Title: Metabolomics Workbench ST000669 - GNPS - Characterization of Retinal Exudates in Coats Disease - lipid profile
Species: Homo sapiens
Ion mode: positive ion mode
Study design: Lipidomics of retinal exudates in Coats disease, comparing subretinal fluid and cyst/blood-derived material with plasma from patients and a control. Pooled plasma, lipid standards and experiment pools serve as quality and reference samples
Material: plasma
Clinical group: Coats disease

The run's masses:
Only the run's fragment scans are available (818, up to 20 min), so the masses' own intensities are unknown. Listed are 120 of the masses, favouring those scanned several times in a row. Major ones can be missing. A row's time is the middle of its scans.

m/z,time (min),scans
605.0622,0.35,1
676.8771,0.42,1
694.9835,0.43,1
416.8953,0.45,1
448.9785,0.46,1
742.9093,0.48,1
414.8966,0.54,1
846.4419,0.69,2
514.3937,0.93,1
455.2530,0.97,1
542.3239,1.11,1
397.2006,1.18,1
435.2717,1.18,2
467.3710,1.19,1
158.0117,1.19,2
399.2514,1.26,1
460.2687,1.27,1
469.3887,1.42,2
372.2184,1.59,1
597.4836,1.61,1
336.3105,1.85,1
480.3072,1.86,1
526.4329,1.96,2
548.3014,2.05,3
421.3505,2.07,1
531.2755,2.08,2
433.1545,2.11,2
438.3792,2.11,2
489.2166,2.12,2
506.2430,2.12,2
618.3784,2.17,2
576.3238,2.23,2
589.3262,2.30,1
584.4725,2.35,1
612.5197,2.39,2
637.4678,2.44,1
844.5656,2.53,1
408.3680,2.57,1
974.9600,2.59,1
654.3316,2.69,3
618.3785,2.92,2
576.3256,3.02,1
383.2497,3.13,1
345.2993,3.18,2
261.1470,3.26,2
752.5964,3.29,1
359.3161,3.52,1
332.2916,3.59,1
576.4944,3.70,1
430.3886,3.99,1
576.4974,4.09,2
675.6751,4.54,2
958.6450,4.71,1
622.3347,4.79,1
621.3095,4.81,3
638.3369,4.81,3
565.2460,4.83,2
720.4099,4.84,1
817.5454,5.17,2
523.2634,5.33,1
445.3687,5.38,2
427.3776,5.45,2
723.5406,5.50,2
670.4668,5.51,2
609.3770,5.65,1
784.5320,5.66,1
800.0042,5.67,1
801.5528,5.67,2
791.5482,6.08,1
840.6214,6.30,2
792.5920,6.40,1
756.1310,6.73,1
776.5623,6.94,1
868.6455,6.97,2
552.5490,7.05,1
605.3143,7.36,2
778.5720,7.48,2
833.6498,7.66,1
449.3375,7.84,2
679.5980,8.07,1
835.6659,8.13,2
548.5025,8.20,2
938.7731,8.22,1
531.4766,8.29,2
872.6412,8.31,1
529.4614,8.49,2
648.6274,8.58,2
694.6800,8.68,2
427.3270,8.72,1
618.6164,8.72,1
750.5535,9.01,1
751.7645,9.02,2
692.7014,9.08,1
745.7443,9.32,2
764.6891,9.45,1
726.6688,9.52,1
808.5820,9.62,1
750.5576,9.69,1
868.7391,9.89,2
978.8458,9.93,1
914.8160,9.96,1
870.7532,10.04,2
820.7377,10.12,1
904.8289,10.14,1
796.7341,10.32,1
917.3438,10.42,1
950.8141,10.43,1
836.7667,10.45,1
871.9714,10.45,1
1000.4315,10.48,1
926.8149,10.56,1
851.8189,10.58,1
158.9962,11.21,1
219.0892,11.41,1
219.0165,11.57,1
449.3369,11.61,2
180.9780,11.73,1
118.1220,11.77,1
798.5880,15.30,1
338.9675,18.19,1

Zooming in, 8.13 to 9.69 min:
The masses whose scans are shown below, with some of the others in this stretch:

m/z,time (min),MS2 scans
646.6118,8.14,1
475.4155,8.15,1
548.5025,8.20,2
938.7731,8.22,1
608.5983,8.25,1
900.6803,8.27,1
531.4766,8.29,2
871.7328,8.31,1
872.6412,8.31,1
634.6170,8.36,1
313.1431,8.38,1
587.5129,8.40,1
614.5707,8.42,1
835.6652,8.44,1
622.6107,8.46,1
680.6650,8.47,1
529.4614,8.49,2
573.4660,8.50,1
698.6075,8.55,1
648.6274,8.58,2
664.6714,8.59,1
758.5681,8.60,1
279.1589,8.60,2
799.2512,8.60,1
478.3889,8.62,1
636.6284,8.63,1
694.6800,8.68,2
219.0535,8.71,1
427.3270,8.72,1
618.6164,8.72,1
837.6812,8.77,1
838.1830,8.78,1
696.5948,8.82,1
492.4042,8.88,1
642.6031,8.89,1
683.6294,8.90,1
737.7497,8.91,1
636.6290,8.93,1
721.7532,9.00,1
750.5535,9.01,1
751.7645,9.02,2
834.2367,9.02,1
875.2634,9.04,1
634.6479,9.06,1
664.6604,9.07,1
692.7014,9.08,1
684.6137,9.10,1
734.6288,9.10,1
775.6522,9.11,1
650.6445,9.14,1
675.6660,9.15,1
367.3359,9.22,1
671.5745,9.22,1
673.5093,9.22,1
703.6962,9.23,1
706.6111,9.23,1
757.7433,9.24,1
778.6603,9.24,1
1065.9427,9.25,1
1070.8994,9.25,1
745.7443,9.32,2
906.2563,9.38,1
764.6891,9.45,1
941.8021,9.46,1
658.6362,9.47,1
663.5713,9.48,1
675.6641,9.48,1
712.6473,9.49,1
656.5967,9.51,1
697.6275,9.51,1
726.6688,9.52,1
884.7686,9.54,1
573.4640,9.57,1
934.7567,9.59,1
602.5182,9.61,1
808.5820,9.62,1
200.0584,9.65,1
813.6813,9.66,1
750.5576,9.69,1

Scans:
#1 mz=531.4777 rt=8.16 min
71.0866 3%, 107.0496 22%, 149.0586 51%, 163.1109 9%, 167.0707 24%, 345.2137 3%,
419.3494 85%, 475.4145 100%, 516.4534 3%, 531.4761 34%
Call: Likely Irganox 1076, CCCCCCCCCCCCCCCCCCOC(=O)CCc1cc(C(C)(C)C)c(O)c(C(C)(C)C)c1 or a close isomer (C35H62O3, [M+H]+).
Assigned peaks:
107.0496 = C7H7O+
149.0586 = C9H9O2+
163.1109 = C11H15O+
167.0707 = C9H11O3+
419.3494 = C27H47O3+
475.4145 = C31H55O3+ (C4H8 lost)
531.4761 = C35H63O3+ (precursor)

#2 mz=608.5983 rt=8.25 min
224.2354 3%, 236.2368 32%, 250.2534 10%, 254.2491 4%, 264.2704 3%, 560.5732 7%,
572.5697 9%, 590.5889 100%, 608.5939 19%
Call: A weak lead: Cer 39:1;O2, C39H77NO3, [M+H]+.
Assigned peaks:
236.2368 = C16H30N+
250.2534 = C17H32N+
560.5732 = C38H74NO+ (CH4O2 lost)
590.5889 = C39H76NO2+ (H2O lost)
608.5939 = C39H78NO3+ (precursor)

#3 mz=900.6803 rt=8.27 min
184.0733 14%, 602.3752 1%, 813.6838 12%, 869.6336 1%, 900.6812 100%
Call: Likely formula C54H94NO7P ([M+H]+, ion C54H95NO7P+).
Assigned peaks:
184.0733 = C5H15NO4P+
900.6812 = C54H95NO7P+ (precursor)

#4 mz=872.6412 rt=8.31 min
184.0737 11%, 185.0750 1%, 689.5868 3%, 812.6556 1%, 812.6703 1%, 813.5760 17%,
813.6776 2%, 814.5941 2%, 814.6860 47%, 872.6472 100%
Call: Ion formula C50H92NNaO7P+; adduct and structure open.

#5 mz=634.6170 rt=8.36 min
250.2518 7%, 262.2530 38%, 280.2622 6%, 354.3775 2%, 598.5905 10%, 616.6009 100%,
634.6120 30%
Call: Likely formula C41H79NO3 ([M+H]+, ion C41H80NO3+).
Assigned peaks:
250.2518 = C17H32N+
262.2530 = C18H32N+
280.2622 = C18H34NO+
598.5905 = C41H76NO+ (2 H2O lost)
616.6009 = C41H78NO2+ (H2O lost)
634.6120 = C41H80NO3+ (precursor)

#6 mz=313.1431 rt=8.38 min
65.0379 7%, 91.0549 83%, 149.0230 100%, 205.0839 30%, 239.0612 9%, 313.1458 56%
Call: Likely Benzyl butyl phthalate, CCCCOC(=O)c1ccccc1C(=O)OCc1ccccc1 or a close isomer (C19H20O4, [M+H]+).
Candidates for C19H20O4 [M+H]+, with the chance of each:
Benzyl butyl phthalate, CCCCOC(=O)c1ccccc1C(=O)OCc1ccccc1 (45%)
something else (55%)
Assigned peaks:
65.0379 = C5H5+
91.0549 = C7H7+
149.0230 = C8H5O3+
313.1458 = C19H21O4+ (precursor)

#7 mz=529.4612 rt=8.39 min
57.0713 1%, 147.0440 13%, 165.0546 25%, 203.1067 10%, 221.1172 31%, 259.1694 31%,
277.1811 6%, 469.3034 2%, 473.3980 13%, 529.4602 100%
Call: [M+H]+ of C35H60O3; a weak lead is CCCCCCCCCCCCCCCCCCOC(=O)C=Cc1cc(C(C)(C)C)c(O)c(C(C)(C)C)c1 or something close to it. Likely class: Fatty Acyls.
Assigned peaks:
147.0440 = C9H7O2+
165.0546 = C9H9O3+
203.1067 = C13H15O2+
221.1172 = C13H17O3+
259.1694 = C17H23O2+
277.1811 = C17H25O3+
473.3980 = C31H53O3+ (C4H8 lost)
529.4602 = C35H61O3+ (precursor)

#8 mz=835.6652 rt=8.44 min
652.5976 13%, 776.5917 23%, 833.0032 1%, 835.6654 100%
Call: Probably SM 42:2;O2, C47H93N2O6P, as [M+Na]+.
Assigned peaks:
776.5917 = C44H84NNaO6P+ (C3H9N lost)
835.6654 = C47H93N2NaO6P+ (precursor)

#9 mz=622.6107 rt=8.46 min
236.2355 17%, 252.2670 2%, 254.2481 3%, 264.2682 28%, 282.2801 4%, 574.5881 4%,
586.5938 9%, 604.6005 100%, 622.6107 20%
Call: Likely formula C40H79NO3 ([M+H]+, ion C40H80NO3+).
Assigned peaks:
236.2355 = C16H30N+
264.2682 = C18H34N+
586.5938 = C40H76NO+ (2 H2O lost)
604.6005 = C40H78NO2+ (H2O lost)
622.6107 = C40H80NO3+ (precursor)

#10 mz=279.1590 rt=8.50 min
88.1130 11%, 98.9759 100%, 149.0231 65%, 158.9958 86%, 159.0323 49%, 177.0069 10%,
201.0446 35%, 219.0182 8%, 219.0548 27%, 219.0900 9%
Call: Reads as calcium adduct ion (CaC10H27N2O4+).

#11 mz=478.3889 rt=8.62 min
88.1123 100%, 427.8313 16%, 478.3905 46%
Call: Tentative formulas, best first: C29H52NO4+ 0.34. Low-mass fragments fit 88.1123 C5H14N+.

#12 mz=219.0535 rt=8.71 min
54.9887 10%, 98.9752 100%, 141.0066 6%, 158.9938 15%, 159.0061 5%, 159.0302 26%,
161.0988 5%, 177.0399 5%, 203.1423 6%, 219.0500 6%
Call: Reads as metal adduct ion.

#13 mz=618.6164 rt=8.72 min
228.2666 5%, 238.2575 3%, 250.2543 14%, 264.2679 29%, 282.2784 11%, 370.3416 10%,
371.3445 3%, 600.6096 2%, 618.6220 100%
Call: Fragments are those of a ceramide. Mass fits Cer 41:1;O2, C41H81NO3, as [M+H-H2O]+.
Assigned peaks:
250.2543 = C17H32N+
264.2679 = C18H34N+
282.2784 = C18H36NO+
600.6096 = C41H78NO+ (H2O lost)
618.6220 = C41H80NO2+ (precursor)

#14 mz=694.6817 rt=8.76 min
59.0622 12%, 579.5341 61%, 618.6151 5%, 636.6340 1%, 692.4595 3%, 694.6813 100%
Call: Reads as inorganic or metal-containing ion.

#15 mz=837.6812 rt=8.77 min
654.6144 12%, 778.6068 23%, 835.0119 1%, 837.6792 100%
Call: Lipid SM 42:1;O2 (C47H95N2O6P, [M+Na]+); chains and positions are not fixed.
Assigned peaks:
778.6068 = C44H86NNaO6P+ (C3H9N lost)
837.6792 = C47H95N2NaO6P+ (precursor)

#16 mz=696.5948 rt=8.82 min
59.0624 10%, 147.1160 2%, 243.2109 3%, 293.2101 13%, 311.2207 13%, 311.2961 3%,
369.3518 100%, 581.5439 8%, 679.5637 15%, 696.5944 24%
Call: Likely formula C45H74O4 ([M+NH4]+, ion C45H78NO4+).
Assigned peaks:
293.2101 = C18H29O3+
311.2207 = C18H31O4+
369.3518 = C27H45+
679.5637 = C45H75O4+ (NH3 lost)
696.5944 = C45H78NO4+ (precursor)

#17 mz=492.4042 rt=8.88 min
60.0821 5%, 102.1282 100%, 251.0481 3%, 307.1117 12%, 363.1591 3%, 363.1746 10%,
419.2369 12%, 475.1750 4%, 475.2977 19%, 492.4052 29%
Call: Tentative composition C30H54NO4+. A better scan would help confirm this.

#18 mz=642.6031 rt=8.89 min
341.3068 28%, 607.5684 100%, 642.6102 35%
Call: Tentative composition C39H80NO5+.
Assigned peaks:
341.3068 = C21H41O3+
607.5684 = C39H75O4+ (H2O + NH3 lost)
642.6102 = C39H80NO5+ (precursor)

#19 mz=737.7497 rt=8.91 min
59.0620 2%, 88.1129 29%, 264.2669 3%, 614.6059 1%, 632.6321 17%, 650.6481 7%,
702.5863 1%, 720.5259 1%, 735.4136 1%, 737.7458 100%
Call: Tentative formulas, best first: C47H97N2O3+ 0.32. Low-mass fragments fit 88.1129 C5H14N+.

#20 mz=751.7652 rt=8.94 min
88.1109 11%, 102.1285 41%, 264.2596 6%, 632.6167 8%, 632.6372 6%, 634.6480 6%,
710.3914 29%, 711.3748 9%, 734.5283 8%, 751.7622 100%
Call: Low-mass fragments fit 102.1285 C6H16N+, 88.1109 C5H14N+.

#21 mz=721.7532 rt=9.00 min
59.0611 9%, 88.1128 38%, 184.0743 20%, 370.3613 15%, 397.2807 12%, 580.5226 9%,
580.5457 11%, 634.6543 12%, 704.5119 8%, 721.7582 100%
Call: Tentative formulas, best first: C47H97N2O2+ 0.43. Low-mass fragments fit 88.1128 C5H14N+, 59.0611 C2H7N2+.

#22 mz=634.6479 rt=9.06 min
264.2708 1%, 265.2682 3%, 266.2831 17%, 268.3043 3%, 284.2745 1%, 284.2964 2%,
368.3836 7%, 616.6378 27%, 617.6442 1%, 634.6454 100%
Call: Ion formula C42H84NO2+; adduct and structure open.
Assigned peaks:
264.2708 = C18H34N+
266.2831 = C18H36N+
284.2964 = C18H38NO+
616.6378 = C42H82NO+ (H2O lost)
634.6454 = C42H84NO2+ (precursor)

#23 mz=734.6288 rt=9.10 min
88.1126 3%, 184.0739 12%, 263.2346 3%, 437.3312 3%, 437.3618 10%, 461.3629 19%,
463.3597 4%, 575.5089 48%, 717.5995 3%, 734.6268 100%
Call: Ion formula C45H84NO6+; adduct and structure open.
Assigned peaks:
437.3618 = C27H49O4+
461.3629 = C29H49O4+
717.5995 = C45H81O6+ (NH3 lost)
734.6268 = C45H84NO6+ (precursor)

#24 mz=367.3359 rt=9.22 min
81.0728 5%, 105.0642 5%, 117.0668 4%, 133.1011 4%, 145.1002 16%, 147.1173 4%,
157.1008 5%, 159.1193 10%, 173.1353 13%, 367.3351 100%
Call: Tentative composition C27H43+.

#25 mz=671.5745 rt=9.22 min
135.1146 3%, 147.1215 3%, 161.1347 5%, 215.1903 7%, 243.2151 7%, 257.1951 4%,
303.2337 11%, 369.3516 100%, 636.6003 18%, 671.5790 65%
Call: Ion formula C42H80KO3+; adduct and structure open. This ion alone may not settle the call.
Assigned peaks:
369.3516 = C27H45+
671.5790 = C42H80KO3+ (precursor)

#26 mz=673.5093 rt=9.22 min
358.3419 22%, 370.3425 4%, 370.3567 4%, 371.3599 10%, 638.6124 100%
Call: Reads as inorganic or metal-containing ion.

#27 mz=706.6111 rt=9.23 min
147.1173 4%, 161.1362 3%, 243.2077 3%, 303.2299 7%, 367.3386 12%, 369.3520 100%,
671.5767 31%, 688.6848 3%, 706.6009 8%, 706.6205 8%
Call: Lipid CE 20:4;O (C47H76O3, [M+NH4]+); chains and positions are not fixed.
Assigned peaks:
147.1173 = C11H15+
303.2299 = C20H31O2+
367.3386 = C27H43+
369.3520 = C27H45+
671.5767 = C47H75O2+ (H2O + NH3 lost)
706.6205 = C47H80NO3+ (precursor)

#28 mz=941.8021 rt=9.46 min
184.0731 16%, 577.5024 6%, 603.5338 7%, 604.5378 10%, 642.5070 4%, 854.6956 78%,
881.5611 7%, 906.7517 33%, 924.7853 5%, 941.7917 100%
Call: Tentative composition C59H106NO7+. What was isolated is the M+1 isotope of that ion.

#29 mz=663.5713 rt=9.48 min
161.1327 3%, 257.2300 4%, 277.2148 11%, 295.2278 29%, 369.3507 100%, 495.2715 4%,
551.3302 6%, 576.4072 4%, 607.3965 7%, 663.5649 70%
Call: Tentative formulas, best first: C45H75O3+ 0.46.

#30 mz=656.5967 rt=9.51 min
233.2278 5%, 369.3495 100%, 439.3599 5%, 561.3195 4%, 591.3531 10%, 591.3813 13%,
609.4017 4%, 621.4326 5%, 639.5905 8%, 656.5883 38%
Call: Tentative formulas, best first: C43H78NO3+ 0.54. If C43H78NO3+: fragments: 369.3495 C27H45+, 233.2278 C17H29+.

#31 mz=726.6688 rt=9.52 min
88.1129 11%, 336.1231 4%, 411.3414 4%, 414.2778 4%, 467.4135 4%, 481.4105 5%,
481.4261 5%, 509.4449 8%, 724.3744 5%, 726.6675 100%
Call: Low-mass fragments fit 88.1129 C5H14N+.

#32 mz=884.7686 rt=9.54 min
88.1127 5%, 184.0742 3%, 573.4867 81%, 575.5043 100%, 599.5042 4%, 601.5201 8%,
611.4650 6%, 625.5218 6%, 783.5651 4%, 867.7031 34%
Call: Lipid: TG 53:5 (C56H98O6, [M+NH4]+). Sum composition; the individual chains are not resolved.
Assigned peaks:
88.1127 = C5H14N+
573.4867 = C37H65O4+
575.5043 = C37H67O4+
599.5042 = C39H67O4+
601.5201 = C39H69O4+
625.5218 = C41H69O4+

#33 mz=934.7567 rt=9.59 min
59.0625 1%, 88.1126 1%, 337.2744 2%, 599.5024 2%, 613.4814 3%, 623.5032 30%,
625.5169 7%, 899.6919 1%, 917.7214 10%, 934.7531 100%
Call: Likely formula C59H96O7 ([M+NH4]+, ion C59H100NO7+).
Assigned peaks:
337.2744 = C21H37O3+
599.5024 = C39H67O4+
613.4814 = C39H65O5+
623.5032 = C41H67O4+
625.5169 = C41H69O4+
917.7214 = C59H97O7+ (NH3 lost)
934.7531 = C59H100NO7+ (precursor)

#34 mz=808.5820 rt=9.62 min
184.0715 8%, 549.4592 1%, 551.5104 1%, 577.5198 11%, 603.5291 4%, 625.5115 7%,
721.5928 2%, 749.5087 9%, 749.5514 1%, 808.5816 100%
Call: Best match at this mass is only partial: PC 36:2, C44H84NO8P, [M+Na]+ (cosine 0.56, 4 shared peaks). Losses from the precursor: C3H9N to 749.5087.

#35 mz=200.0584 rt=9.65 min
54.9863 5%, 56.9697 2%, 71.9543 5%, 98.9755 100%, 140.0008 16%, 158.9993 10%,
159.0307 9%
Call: Reads as calcium adduct ion (CaC7H14NO3+).

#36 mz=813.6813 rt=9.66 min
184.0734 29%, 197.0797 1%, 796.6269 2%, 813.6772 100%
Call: Probably SM 42:2;O2, C47H93N2O6P, as [M+H]+.
Assigned peaks:
184.0734 = C5H15NO4P+
813.6772 = C47H94N2O6P+ (precursor)

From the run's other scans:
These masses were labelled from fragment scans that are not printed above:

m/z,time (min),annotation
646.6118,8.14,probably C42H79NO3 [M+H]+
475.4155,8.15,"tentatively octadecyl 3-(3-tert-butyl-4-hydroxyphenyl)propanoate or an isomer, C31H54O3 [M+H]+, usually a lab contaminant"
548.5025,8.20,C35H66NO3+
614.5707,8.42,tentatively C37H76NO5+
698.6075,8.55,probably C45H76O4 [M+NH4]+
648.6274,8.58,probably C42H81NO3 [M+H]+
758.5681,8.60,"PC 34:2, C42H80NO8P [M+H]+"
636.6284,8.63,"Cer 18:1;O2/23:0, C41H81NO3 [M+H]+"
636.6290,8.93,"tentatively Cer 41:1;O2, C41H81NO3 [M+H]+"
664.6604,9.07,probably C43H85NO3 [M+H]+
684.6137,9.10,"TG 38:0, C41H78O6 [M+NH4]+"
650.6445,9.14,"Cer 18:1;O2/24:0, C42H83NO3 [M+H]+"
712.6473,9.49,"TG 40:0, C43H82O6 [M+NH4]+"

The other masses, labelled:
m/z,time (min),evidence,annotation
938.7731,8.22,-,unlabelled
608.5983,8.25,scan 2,"tentatively Cer 39:1;O2, C39H77NO3 [M+H]+"
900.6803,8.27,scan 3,probably C54H94NO7P [M+H]+
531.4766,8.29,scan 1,"likely Irganox 1076 or an isomer, C35H62O3 [M+H]+, usually a lab contaminant"
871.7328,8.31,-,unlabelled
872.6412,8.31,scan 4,probably C50H92NNaO7P+
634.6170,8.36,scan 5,probably C41H79NO3 [M+H]+
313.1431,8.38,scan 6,"likely Benzyl butyl phthalate or an isomer, C19H20O4 [M+H]+, usually a lab contaminant"
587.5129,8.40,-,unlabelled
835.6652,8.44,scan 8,"likely SM 42:2;O2, C47H93N2O6P [M+Na]+"
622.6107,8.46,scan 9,probably C40H79NO3 [M+H]+
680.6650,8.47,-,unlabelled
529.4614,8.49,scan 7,"tentatively CCCCCCCCCCCCCCCCCCOC(=O)C=Cc1cc(C(C)(C)C)c(O)c(C(C)(C)C)c1 or an isomer, C35H60O3 [M+H]+, usually a lab contaminant"
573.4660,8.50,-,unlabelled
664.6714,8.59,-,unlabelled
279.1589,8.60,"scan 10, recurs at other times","probably a calcium adduct ion (perhaps background, or a peak's tail)"
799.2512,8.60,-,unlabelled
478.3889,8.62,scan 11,unlabelled
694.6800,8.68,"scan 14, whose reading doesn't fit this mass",unlabelled
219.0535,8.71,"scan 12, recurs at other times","probably a metal adduct ion (perhaps background, or a peak's tail)"
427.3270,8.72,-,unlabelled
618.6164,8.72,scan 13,"Cer 41:1;O2, C41H81NO3 [M+H-H2O]+"
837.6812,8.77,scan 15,"SM 42:1;O2, C47H95N2O6P [M+Na]+"
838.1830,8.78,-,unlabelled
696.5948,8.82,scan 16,probably C45H74O4 [M+NH4]+
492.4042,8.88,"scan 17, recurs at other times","tentatively C30H54NO4+ (perhaps background, or a peak's tail)"
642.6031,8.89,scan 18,tentatively C39H80NO5+
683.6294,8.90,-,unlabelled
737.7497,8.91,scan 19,unlabelled
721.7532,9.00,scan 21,unlabelled
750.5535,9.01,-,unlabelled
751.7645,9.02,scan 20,unlabelled
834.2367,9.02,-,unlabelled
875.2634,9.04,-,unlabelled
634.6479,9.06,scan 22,C42H84NO2+
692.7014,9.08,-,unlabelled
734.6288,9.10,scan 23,C45H84NO6+
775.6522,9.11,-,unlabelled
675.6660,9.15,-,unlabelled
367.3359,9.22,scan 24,tentatively C27H43+
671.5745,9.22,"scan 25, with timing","probably C42H80KO3+, though it may just be [M+H-H2O]+ of the molecule that gives 706.6111 (CE 20:4;O)"
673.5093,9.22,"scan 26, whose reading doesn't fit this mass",unlabelled
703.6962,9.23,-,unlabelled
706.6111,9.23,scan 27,"CE 20:4;O, C47H76O3 [M+NH4]+"
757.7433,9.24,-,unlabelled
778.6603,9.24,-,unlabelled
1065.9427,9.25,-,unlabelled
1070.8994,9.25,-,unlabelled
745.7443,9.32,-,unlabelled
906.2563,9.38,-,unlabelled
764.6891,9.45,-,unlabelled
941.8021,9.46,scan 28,perhaps an isotope peak of C59H106NO7+
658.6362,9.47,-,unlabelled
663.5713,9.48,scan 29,unlabelled
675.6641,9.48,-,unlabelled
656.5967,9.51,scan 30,unlabelled
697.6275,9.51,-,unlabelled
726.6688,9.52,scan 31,unlabelled
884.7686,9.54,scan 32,"TG 53:5, C56H98O6 [M+NH4]+"
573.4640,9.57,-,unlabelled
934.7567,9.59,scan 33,probably C59H96O7 [M+NH4]+
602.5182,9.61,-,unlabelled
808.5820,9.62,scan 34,unlabelled
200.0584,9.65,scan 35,probably a calcium adduct ion
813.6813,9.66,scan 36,"likely SM 42:2;O2, C47H93N2O6P [M+H]+"
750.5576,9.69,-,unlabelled